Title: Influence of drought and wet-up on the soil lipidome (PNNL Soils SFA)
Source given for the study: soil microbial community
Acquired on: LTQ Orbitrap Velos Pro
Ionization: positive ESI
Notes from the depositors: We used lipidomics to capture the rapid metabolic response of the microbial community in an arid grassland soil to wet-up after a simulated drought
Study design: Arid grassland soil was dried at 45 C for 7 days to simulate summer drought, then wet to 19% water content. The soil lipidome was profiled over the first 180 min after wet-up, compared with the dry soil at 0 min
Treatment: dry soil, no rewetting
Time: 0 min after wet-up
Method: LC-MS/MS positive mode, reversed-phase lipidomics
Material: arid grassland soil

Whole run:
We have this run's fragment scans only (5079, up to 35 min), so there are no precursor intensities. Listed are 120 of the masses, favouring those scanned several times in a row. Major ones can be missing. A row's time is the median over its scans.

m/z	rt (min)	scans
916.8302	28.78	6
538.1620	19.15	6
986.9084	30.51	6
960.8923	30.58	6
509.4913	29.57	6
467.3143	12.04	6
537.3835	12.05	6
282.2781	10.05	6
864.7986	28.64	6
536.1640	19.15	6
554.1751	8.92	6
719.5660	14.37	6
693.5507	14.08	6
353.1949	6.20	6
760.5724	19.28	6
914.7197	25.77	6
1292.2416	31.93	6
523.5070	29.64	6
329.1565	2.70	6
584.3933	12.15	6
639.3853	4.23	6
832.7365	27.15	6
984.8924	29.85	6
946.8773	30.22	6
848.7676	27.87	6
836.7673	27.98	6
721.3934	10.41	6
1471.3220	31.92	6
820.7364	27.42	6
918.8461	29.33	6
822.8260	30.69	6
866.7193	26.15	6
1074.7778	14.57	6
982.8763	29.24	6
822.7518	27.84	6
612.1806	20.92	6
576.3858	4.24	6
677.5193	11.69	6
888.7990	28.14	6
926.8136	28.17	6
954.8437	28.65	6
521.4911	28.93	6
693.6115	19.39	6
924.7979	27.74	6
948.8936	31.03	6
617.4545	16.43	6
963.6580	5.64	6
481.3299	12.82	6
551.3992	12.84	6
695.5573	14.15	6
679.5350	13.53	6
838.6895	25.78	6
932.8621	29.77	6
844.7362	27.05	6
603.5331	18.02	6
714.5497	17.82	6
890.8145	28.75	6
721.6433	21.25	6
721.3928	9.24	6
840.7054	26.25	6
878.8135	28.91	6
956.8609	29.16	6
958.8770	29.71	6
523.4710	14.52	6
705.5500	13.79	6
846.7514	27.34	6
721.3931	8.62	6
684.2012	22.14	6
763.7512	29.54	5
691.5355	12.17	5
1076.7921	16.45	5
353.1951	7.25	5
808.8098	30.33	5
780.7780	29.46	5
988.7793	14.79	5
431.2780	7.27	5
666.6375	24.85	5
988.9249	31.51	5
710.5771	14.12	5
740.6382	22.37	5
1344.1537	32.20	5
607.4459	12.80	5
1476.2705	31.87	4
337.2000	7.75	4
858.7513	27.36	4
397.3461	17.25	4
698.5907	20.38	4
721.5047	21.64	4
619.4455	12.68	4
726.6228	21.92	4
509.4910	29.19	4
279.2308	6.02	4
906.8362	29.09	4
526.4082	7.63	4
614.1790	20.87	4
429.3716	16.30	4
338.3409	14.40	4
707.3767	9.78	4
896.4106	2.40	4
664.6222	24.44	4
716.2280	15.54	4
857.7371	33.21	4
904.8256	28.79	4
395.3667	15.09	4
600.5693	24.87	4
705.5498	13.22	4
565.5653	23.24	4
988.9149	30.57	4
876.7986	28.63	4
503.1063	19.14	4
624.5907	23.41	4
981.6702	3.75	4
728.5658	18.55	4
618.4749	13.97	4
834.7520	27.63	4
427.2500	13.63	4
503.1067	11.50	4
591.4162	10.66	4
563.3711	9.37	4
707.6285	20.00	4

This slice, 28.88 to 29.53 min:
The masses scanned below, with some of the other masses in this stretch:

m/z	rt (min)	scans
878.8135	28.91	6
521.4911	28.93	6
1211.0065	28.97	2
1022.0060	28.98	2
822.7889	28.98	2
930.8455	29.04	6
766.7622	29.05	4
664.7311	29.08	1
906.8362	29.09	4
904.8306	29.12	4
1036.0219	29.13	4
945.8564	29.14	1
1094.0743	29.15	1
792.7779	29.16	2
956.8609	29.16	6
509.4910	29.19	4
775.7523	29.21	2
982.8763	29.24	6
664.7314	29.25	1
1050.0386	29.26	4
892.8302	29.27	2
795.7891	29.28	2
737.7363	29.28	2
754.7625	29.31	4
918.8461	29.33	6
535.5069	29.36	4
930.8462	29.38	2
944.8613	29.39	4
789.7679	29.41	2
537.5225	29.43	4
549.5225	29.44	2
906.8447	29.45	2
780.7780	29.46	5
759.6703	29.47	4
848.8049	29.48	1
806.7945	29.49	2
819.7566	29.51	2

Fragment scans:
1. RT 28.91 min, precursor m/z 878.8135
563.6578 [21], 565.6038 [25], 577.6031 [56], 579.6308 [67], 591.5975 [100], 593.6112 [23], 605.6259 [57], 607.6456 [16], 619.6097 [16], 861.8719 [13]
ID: Ion formula probably C55H108NO6+.

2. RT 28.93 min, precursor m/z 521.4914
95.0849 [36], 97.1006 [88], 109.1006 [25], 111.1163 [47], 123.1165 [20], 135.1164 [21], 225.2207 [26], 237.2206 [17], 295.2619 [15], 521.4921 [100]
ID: Candidate ion formulas, none certain: C34H65O3+, score 0.89. Under C34H65O3+: peaks explained: 295.2619 C19H35O2+, 237.2206 C16H29O+, 225.2207 C15H29O+, 135.1164 C10H15+, 123.1165 C9H15+, 111.1163 C8H15+, 109.1006 C8H13+, 97.1006 C7H13+, 95.0849 C7H11+. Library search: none.

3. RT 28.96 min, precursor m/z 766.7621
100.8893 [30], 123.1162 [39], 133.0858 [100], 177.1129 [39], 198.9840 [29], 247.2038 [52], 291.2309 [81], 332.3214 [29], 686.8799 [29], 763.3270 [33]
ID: Ion formula probably C49H100NO4+.

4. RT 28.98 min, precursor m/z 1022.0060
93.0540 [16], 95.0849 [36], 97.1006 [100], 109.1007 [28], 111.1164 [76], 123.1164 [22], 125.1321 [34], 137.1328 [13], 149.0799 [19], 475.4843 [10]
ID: Tentatively CC1CCCCCCCCCCCCOCC(CO)OCCCCCCCCCCCCC(C)CCC(C)CCCCCCCCCCCCOCC(CO)OCCCCCCCCCCCCC(C)CC1 (C66H132O6, [M+H]+). Confidence 0.52.
Chance of each structure for C66H132O6 [M+H]+: CC1CCCCCCCCCCCCOCC(CO)OCCCCCCCCCCCCC(C)CCC(C)CCCCCCCCCCCCOCC(CO)OCCCCCCCCCCCCC(C)CC1, p=0.52; not listed, p=0.48
Fragment ions: 93.0540: C3H9O3+; 95.0849: C7H11+; 97.1006: C7H13+; 109.1007: C8H13+; 111.1164: C8H15+; 123.1164: C9H15+; 125.1321: C9H17+; 137.1328: C10H17+; 149.0799: C6H13O4+; 475.4843: C33H63O+

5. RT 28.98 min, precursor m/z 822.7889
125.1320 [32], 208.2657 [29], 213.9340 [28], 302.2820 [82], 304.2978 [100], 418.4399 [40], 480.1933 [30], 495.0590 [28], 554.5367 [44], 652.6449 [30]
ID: Ion formula probably C52H104NO5+.

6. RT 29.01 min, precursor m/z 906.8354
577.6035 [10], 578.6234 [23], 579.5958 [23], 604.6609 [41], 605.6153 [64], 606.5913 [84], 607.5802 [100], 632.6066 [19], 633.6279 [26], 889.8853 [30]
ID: Ion formula probably C57H110NO6+. The selected precursor is its M+2 isotope peak.

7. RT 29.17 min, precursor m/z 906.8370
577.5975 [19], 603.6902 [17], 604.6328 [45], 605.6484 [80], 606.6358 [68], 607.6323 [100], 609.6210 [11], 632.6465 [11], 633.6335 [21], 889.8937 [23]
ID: Ion formula probably C57H110NO6+. The selected precursor is its M+2 isotope peak.

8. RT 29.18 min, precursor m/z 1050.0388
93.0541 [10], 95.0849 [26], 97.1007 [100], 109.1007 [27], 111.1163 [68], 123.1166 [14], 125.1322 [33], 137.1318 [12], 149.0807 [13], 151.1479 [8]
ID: By mass alone: 151.1479 C11H19+, 149.0807 C6H13O4+, 137.1318 C10H17+, 125.1322 C9H17+, 123.1166 C9H15+, 111.1163 C8H15+, 109.1007 C8H13+, 97.1007 C7H13+, 95.0849 C7H11+, 93.0541 C3H9O3+. Formula: undetermined. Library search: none.

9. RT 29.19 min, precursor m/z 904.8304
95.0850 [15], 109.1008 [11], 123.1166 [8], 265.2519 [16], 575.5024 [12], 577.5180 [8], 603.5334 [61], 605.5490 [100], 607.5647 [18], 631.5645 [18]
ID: Lipid: TG 54:2 (C57H106O6, [M+NH4]+).
Fragment ions: 95.0850: C7H11+; 109.1008: C8H13+; 123.1166: C9H15+; 265.2519: C18H33O+; 575.5024: C37H67O4+; 577.5180: C37H69O4+; 603.5334: C39H71O4+; 605.5490: C39H73O4+; 607.5647: C39H75O4+; 631.5645: C41H75O4+

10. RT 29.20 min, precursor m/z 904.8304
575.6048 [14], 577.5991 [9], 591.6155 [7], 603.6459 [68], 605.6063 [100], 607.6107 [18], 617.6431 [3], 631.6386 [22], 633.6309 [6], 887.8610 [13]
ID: Composition C57H110NO6+; not identified further. A better scan would help confirm this.

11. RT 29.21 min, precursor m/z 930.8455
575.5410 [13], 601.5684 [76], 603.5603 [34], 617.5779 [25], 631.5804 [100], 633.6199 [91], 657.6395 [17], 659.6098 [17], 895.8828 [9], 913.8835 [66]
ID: Ion formula probably C59H112NO6+.

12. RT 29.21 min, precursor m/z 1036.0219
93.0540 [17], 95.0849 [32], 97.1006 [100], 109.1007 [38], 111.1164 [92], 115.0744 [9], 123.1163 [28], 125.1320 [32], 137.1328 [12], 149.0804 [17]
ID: By mass alone: 149.0804 C6H13O4+, 125.1320 C9H17+, 123.1163 C9H15+, 111.1164 C8H15+, 109.1007 C8H13+, 97.1006 C7H13+, 95.0849 C7H11+, 93.0540 C3H9O3+. Formula: undetermined. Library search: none.

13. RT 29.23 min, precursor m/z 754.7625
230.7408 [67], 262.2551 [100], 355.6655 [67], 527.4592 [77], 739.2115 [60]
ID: Ion formula probably C48H100NO4+. A better scan would help confirm this.

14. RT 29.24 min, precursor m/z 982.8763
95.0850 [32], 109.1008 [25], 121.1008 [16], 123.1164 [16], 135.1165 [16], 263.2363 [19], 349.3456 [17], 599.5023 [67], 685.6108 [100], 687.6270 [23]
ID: Lipid: TG 60:5 (C63H112O6, [M+NH4]+).
Fragment ions: 95.0850: C7H11+; 109.1008: C8H13+; 121.1008: C9H13+; 123.1164: C9H15+; 135.1165: C10H15+; 263.2363: C18H31O+; 349.3456: C24H45O+; 599.5023: C39H67O4+; 685.6108: C45H81O4+; 687.6270: C45H83O4+

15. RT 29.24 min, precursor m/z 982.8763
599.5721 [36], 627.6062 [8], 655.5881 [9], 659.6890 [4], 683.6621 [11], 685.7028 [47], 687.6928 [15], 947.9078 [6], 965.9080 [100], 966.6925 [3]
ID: Composition C63H116NO6+; not identified further. A better scan would help confirm this.

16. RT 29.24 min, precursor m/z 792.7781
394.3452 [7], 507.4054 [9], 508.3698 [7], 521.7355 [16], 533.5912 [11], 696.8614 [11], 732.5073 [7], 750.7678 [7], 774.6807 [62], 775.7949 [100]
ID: Ion formula probably C51H102NO4+. A better scan would help confirm this.

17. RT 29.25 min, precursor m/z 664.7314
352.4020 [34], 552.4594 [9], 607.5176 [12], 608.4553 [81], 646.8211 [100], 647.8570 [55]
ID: Reads as inorganic or metal-containing ion. A better scan would help confirm this. Confidence 0.78.

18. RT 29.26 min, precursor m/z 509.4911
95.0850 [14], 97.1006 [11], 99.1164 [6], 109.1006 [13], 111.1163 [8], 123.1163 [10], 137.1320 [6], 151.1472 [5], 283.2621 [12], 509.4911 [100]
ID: Ion formula probably C33H65O3+. May be an in-source fragment. Confidence 0.66.
Fragment ions: 95.0850: C7H11+; 97.1006: C7H13+; 99.1164: C7H15+; 109.1006: C8H13+; 111.1163: C8H15+; 123.1163: C9H15+; 137.1320: C10H17+; 151.1472: C11H19+; 283.2621: C18H35O2+; 509.4911: C33H65O3+ precursor

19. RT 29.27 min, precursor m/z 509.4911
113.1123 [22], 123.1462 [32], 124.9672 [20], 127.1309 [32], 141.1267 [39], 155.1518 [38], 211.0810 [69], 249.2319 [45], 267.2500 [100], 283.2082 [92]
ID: Ion formula probably C33H65O3+. A better scan would help confirm this. Much of the strong signal is not assigned to this ion.

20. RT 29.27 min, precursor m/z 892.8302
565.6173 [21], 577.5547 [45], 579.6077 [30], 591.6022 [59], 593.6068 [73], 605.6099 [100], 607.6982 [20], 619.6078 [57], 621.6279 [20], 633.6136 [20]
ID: Ion formula probably C56H110NO6+. Confidence 0.80.
Fragment ions: 577.5547: C38H73O3+; 579.6077: C39H79O2+

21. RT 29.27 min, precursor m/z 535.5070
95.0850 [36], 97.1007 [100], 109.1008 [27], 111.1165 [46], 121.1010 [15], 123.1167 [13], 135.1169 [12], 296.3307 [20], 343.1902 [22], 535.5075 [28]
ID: Candidate ion formulas, none certain: C35H67O3+, score 0.68. Under C35H67O3+: peaks explained: 135.1169 C10H15+, 123.1167 C9H15+, 121.1010 C9H13+, 111.1165 C8H15+, 109.1008 C8H13+, 97.1007 C7H13+, 95.0850 C7H11+. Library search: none.

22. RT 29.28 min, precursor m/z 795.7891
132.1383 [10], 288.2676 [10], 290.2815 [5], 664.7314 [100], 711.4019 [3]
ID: Ion formula probably C50H103N2O4+. This ion alone may not settle the call. Confidence 0.66.
Fragment ions: 132.1383: C7H18NO+; 288.2676: C20H34N+; 664.7314: C45H94NO+

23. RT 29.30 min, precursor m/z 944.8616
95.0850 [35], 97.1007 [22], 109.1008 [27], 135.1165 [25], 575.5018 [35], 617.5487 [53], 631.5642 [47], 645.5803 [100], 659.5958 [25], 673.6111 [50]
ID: Level 3: TG 57:3 | C60H110O6 | [M+NH4]+.
Fragment ions: 95.0850: C7H11+; 97.1007: C7H13+; 109.1008: C8H13+; 135.1165: C10H15+; 575.5018: C37H67O4+; 617.5487: C40H73O4+; 631.5642: C41H75O4+; 645.5803: C42H77O4+; 659.5958: C43H79O4+; 673.6111: C44H81O4+

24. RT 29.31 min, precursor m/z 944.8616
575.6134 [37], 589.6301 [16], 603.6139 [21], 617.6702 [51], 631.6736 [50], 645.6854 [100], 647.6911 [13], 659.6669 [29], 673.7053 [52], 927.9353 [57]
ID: Ion formula probably C60H114NO6+.

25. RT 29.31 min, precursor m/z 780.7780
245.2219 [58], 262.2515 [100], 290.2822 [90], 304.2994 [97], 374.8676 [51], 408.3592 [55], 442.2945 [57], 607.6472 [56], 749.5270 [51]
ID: Ion formula probably C50H102NO4+. A better scan would help confirm this.

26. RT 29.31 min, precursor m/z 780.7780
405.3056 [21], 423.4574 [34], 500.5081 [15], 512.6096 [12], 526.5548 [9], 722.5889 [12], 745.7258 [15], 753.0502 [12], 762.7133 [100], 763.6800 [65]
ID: Ion formula probably C50H102NO4+. A better scan would help confirm this.

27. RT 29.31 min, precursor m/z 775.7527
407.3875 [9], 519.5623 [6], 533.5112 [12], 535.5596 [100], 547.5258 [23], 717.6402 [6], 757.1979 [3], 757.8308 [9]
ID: Ion formula probably C51H99O4+. This ion alone may not settle the call. Much of the strong signal is not assigned to this ion.

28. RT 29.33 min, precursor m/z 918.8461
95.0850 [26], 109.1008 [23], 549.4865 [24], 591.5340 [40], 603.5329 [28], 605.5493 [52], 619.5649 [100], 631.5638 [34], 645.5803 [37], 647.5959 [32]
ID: Level 3: TG 55:2 | C58H108O6 | [M+NH4]+.
Fragment ions: 95.0850: C7H11+; 109.1008: C8H13+; 549.4865: C35H65O4+; 591.5340: C38H71O4+; 603.5329: C39H71O4+; 605.5493: C39H73O4+; 619.5649: C40H75O4+; 631.5638: C41H75O4+; 645.5803: C42H77O4+; 647.5959: C42H79O4+

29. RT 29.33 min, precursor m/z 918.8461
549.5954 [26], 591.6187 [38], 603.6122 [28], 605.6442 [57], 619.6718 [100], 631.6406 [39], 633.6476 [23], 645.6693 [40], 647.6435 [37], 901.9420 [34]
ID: Composition C58H112NO6+; not identified further.

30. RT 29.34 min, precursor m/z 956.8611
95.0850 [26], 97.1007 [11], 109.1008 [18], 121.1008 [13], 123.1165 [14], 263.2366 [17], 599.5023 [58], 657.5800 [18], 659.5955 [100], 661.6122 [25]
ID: triacylglycerol; TG 58:4; C61H110O6; [M+NH4]+. Only the total of carbons and double bonds is known.
Fragment ions: 95.0850: C7H11+; 97.1007: C7H13+; 109.1008: C8H13+; 121.1008: C9H13+; 123.1165: C9H15+; 263.2366: C18H31O+; 599.5023: C39H67O4+; 657.5800: C43H77O4+; 659.5955: C43H79O4+; 661.6122: C43H81O4+

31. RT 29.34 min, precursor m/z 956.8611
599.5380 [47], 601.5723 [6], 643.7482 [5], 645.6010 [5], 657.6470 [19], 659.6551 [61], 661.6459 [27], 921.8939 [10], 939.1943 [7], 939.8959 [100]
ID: Composition C61H114NO6+; not identified further. Confidence 0.91.
Fragment ions: 599.5380: C40H71O3+; 645.6010: C39H81O6+; 661.6459: C44H85O3+

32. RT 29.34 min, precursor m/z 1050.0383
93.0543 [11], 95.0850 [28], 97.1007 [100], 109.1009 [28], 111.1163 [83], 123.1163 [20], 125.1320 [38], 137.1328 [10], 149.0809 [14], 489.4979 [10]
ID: By mass alone: 137.1328 C10H17+, 125.1320 C9H17+, 123.1163 C9H15+, 111.1163 C8H15+, 109.1009 C8H13+, 97.1007 C7H13+, 95.0850 C7H11+, 93.0543 C3H9O3+. Formula: undetermined. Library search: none.

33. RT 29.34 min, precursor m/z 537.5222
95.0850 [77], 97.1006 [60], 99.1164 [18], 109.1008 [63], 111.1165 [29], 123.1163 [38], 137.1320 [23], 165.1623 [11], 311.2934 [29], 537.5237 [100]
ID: Candidate ion formulas, none certain: C35H69O3+, score 0.87. Top candidate: [M+H]+ of C35H68O3. Under C35H69O3+: assigned product ions: 311.2934 C20H39O2+, 137.1320 C10H17+, 123.1163 C9H15+, 111.1165 C8H15+, 109.1008 C8H13+, 99.1164 C7H15+, 97.1006 C7H13+, 95.0850 C7H11+. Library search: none.

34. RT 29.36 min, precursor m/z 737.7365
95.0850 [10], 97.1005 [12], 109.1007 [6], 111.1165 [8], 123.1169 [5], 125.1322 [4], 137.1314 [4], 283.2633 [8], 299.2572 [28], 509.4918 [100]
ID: Composition C48H97O4+; not identified further. Confidence 0.91.
Fragment ions: 95.0850: C7H11+; 97.1005: C7H13+; 109.1007: C8H13+; 111.1165: C8H15+; 123.1169: C9H15+; 283.2633: C18H35O2+; 299.2572: C18H35O3+; 509.4918: C33H65O3+

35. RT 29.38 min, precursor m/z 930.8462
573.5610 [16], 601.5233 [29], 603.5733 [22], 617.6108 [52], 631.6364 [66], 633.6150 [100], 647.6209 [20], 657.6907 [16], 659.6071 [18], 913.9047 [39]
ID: Composition C59H112NO6+; not identified further. Confidence 0.98.
Fragment ions: 573.5610: C39H73O2+; 631.6364: C43H83O2+; 633.6150: C42H81O3+; 657.6907: C46H89O+

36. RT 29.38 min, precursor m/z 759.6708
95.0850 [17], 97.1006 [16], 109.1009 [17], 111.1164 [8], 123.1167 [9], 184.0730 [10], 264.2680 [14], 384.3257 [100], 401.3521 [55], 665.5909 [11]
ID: By mass alone: 123.1167 C9H15+, 111.1164 C8H15+, 109.1009 C8H13+, 97.1006 C7H13+, 95.0850 C7H11+. Candidate ion formulas, none certain: C44H92N2O5P+, score 0.08. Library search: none.

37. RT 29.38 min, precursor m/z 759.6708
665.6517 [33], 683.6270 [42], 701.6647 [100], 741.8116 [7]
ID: Candidate ion formulas, none certain: C44H92N2O5P+, score 0.12. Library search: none.

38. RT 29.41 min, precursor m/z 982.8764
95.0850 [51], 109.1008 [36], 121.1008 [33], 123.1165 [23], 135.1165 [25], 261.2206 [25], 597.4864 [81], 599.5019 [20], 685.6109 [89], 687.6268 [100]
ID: triacylglycerol; TG 60:5; C63H112O6; [M+NH4]+.
Fragment ions: 95.0850: C7H11+; 109.1008: C8H13+; 121.1008: C9H13+; 123.1165: C9H15+; 135.1165: C10H15+; 261.2206: C18H29O+; 597.4864: C39H65O4+; 599.5019: C39H67O4+; 685.6109: C45H81O4+; 687.6268: C45H83O4+

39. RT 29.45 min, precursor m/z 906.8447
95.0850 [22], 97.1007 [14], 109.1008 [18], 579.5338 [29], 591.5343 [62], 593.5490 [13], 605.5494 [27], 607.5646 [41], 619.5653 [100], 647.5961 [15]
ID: Lipid: TG 54:1 (C57H108O6, [M+NH4]+).
Fragment ions: 95.0850: C7H11+; 97.1007: C7H13+; 109.1008: C8H13+; 579.5338: C37H71O4+; 591.5343: C38H71O4+; 593.5490: C38H73O4+; 605.5494: C39H73O4+; 607.5646: C39H75O4+; 619.5653: C40H75O4+; 647.5961: C42H79O4+

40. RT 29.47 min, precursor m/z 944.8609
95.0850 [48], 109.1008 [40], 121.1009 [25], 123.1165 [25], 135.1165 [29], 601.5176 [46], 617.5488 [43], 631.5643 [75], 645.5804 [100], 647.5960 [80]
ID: Lipid: TG 57:3 (C60H110O6, [M+NH4]+).
Fragment ions: 95.0850: C7H11+; 109.1008: C8H13+; 121.1009: C9H13+; 123.1165: C9H15+; 135.1165: C10H15+; 601.5176: C39H69O4+; 617.5488: C40H73O4+; 631.5643: C41H75O4+; 645.5804: C42H77O4+; 647.5960: C42H79O4+

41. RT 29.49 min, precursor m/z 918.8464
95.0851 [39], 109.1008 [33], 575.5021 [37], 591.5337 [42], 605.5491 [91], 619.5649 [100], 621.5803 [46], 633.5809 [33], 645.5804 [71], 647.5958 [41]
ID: Lipid: TG 55:2 (C58H108O6, [M+NH4]+).
Fragment ions: 95.0851: C7H11+; 109.1008: C8H13+; 575.5021: C37H67O4+; 591.5337: C38H71O4+; 605.5491: C39H73O4+; 619.5649: C40H75O4+; 621.5803: C40H77O4+; 633.5809: C41H77O4+; 645.5804: C42H77O4+; 647.5958: C42H79O4+

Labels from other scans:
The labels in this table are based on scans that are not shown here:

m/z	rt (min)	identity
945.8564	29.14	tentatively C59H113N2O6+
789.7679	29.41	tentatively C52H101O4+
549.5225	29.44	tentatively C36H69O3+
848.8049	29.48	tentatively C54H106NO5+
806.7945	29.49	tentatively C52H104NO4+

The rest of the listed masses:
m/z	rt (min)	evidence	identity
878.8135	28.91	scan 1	tentatively C55H108NO6+
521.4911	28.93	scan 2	unknown
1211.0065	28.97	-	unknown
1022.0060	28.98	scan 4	tentatively CC1CCCCCCCCCCCCOCC(CO)OCCCCCCCCCCCCC(C)CCC(C)CCCCCCCCCCCCOCC(CO)OCCCCCCCCCCCCC(C)CC1, C66H132O6 [M+H]+
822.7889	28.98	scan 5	tentatively C52H104NO5+
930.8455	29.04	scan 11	tentatively C59H112NO6+
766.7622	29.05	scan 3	tentatively C49H100NO4+
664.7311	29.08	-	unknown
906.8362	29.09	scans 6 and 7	perhaps an isotope peak of C57H110NO6+
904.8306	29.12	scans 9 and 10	TG 54:2, C57H106O6 [M+NH4]+
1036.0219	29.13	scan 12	unknown
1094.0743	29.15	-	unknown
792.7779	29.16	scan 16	tentatively C51H102NO4+
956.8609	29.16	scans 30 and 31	TG 58:4, C61H110O6 [M+NH4]+
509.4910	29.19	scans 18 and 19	tentatively C33H65O3+
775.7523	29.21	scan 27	tentatively C51H99O4+ (the spectrum may be mixed)
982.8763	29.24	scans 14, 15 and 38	TG 60:5, C63H112O6 [M+NH4]+
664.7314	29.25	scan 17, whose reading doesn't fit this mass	unknown
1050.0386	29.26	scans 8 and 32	unknown
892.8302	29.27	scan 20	tentatively C56H110NO6+
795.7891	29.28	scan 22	tentatively C50H103N2O4+
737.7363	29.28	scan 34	C48H97O4+
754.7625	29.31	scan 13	tentatively C48H100NO4+
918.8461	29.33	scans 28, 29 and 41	TG 55:2, C58H108O6 [M+NH4]+
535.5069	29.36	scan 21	unknown
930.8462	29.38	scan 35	C59H112NO6+
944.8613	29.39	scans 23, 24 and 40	TG 57:3, C60H110O6 [M+NH4]+
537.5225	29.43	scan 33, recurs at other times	unknown (perhaps background, or a peak's tail)
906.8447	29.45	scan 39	TG 54:1, C57H108O6 [M+NH4]+
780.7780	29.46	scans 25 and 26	tentatively C50H102NO4+
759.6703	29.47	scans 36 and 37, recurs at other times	unknown (perhaps background, or a peak's tail)
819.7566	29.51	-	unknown